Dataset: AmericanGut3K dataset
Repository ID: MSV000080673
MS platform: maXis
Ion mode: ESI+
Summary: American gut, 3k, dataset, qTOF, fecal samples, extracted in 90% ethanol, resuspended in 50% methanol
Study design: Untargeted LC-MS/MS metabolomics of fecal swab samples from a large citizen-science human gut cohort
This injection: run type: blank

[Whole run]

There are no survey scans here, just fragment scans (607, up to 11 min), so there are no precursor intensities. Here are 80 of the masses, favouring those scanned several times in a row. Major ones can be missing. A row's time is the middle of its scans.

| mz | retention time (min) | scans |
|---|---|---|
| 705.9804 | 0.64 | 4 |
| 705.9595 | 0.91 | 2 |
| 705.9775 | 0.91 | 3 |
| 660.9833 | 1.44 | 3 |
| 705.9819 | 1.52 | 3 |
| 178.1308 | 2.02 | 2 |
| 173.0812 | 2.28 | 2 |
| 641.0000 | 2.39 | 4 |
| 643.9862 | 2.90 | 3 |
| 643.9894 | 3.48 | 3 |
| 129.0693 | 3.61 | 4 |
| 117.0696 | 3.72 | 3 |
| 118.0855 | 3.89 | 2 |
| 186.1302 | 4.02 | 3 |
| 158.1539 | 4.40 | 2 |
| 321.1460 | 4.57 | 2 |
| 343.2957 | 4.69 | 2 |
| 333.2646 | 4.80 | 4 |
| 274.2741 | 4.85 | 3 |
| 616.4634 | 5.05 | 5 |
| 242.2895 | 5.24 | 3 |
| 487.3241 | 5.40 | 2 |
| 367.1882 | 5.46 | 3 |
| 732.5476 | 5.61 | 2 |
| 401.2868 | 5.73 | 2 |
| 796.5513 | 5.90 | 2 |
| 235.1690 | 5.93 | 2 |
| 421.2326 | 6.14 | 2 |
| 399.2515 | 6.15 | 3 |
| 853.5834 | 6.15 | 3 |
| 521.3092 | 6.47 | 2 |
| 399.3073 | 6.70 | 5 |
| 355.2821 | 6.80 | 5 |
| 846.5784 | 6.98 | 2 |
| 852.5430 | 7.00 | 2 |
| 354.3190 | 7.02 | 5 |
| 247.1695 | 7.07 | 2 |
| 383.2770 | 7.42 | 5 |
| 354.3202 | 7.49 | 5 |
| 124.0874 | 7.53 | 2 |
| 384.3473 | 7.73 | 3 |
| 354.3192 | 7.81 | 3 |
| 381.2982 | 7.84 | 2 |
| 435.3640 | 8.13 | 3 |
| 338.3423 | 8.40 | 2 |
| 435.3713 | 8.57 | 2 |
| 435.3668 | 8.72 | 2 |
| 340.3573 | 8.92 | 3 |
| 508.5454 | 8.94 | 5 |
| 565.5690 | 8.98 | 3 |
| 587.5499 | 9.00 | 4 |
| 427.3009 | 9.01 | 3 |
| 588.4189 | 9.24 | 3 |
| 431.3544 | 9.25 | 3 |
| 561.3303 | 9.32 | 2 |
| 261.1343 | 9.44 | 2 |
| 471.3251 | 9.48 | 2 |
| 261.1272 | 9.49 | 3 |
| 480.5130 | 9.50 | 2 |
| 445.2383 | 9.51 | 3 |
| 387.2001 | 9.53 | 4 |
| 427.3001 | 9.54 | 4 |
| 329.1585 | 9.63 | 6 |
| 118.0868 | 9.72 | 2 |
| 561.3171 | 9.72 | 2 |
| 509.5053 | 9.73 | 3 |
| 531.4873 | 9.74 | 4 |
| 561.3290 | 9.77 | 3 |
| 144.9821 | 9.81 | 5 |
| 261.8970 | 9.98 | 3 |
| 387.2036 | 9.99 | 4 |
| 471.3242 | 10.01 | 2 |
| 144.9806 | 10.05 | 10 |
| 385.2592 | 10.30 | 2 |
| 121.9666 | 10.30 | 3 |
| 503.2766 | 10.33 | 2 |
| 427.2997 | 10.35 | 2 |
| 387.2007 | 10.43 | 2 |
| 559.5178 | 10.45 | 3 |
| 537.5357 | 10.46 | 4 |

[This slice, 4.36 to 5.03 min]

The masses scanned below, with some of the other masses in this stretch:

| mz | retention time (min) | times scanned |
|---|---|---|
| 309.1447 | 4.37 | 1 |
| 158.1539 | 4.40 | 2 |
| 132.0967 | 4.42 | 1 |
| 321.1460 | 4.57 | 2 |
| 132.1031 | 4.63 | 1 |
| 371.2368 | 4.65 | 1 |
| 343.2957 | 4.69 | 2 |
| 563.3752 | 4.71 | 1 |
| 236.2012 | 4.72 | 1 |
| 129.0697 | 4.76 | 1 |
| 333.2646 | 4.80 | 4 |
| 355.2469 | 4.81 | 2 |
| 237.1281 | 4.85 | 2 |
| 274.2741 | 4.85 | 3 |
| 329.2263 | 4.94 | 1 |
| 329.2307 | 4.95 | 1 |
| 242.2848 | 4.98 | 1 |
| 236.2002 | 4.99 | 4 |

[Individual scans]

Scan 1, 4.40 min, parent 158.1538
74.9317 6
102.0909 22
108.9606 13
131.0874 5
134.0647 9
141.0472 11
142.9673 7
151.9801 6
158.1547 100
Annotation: Ion C9H20NO+, likely [M+H]+ of C9H19NO; structure open.

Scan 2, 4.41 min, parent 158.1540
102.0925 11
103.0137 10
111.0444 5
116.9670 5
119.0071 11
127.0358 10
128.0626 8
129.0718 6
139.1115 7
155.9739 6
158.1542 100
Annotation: Ion formula probably C9H20NO+.

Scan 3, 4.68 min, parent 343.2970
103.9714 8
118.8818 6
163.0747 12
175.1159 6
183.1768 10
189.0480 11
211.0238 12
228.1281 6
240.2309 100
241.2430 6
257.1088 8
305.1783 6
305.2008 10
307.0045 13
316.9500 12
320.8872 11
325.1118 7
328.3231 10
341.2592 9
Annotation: Ion formula probably C19H39N2O3+. Estimated probability 0.60.
Peak formulas, by exact mass: 163.0747 = C10H11O2+; 240.2309 = C15H30NO+

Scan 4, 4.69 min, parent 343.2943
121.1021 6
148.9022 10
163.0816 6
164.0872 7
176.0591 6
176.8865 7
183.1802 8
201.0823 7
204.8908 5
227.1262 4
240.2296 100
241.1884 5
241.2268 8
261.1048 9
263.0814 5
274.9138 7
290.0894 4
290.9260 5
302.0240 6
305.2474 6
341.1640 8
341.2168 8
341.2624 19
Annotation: Ion formula probably C19H39N2O3+. Much of the strong signal is not assigned to this ion.

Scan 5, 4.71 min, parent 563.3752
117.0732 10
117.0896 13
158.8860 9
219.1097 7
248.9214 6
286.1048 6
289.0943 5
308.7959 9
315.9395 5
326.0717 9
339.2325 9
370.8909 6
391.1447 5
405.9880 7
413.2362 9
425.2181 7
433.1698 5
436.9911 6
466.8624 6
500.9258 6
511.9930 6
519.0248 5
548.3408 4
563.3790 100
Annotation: Ion formula C27H56NaO10+; adduct and structure open. This ion alone may not settle the call.

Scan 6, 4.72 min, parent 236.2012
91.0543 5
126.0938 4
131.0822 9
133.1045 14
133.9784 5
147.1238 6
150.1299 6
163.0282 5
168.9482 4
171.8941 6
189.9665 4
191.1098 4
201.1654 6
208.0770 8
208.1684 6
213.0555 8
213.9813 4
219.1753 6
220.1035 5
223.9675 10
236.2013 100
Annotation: Ion formula probably C15H26NO+.

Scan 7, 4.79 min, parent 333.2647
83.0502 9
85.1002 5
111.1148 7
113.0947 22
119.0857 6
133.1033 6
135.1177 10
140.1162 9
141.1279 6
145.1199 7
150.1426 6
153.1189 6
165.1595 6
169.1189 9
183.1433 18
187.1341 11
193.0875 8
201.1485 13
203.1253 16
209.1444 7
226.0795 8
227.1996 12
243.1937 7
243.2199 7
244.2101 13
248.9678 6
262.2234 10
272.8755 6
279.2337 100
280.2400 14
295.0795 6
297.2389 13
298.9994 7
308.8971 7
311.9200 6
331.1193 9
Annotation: Ion formula C18H37O5+; adduct and structure open. This scan alone may not settle the call.

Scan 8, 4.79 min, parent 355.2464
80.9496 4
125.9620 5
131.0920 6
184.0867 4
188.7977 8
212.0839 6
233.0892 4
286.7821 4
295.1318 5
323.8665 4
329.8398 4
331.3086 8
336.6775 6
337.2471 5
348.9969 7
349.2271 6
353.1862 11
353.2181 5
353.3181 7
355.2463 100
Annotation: Ion formula probably C18H36NaO5+. This ion alone may not settle the call.

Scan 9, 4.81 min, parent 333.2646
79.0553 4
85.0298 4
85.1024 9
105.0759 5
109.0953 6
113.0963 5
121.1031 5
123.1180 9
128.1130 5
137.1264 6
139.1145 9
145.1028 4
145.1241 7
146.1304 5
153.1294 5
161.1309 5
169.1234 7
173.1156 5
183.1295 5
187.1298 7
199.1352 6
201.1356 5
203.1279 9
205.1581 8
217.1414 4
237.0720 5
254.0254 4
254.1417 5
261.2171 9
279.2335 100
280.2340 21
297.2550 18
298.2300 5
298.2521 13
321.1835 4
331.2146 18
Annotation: Ion formula probably C18H37O5+. This scan alone may not settle the call.

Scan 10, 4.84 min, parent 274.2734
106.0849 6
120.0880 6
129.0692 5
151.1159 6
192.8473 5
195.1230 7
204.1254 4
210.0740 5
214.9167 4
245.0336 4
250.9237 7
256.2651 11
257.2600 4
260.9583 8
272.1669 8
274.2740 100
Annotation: Ion formula C16H36NO2+; adduct and structure open.

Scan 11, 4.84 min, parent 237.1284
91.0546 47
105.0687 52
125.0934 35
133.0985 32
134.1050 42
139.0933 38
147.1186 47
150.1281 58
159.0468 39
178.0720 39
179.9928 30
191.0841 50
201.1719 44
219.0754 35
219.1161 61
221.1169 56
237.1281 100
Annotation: Ion formula probably C17H17O+. This scan alone may not settle the call.

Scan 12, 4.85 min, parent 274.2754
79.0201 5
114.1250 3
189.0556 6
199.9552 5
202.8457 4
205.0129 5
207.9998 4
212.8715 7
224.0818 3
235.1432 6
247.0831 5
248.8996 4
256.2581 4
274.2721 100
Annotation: Ion formula probably C16H36NO2+. This scan alone may not settle the call.

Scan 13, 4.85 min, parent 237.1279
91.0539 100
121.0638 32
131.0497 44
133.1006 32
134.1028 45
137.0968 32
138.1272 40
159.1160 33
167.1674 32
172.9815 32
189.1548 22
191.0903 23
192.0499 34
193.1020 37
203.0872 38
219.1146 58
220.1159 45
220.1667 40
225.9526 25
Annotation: Ion formula probably C17H17O+.

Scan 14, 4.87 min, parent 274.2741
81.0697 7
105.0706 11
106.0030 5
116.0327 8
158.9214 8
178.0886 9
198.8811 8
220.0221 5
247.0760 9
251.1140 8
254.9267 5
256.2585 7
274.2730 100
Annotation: Ion formula probably C16H36NO2+.

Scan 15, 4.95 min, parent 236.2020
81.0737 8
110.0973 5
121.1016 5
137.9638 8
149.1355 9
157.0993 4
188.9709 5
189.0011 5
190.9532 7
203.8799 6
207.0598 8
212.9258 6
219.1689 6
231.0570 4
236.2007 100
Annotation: Ion formula probably C15H26NO+. This scan alone may not settle the call.

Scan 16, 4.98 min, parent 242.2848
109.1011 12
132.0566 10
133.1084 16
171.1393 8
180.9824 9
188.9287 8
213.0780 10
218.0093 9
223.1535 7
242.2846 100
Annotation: Ion formula probably C16H36N+.

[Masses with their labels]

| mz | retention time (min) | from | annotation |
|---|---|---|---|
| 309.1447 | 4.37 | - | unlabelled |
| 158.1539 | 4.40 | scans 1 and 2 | probably C9H19NO [M+H]+ |
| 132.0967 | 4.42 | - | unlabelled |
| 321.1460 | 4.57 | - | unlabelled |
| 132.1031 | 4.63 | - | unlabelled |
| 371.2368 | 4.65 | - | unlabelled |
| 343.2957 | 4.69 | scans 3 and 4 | tentatively C19H39N2O3+ |
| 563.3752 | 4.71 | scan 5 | probably C27H56NaO10+ |
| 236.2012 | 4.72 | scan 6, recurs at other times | tentatively C15H26NO+ (perhaps background, or a peak's tail) |
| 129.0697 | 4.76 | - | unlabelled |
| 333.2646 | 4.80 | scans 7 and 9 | probably C18H37O5+ |
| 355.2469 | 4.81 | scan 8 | tentatively C18H36NaO5+ |
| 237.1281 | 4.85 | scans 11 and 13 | tentatively C17H17O+ |
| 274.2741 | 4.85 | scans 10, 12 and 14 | probably C16H36NO2+ |
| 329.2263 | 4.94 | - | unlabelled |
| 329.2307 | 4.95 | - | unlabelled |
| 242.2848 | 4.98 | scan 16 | tentatively C16H36N+ |
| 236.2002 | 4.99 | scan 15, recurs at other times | tentatively C15H26NO+ (perhaps background, or a peak's tail) |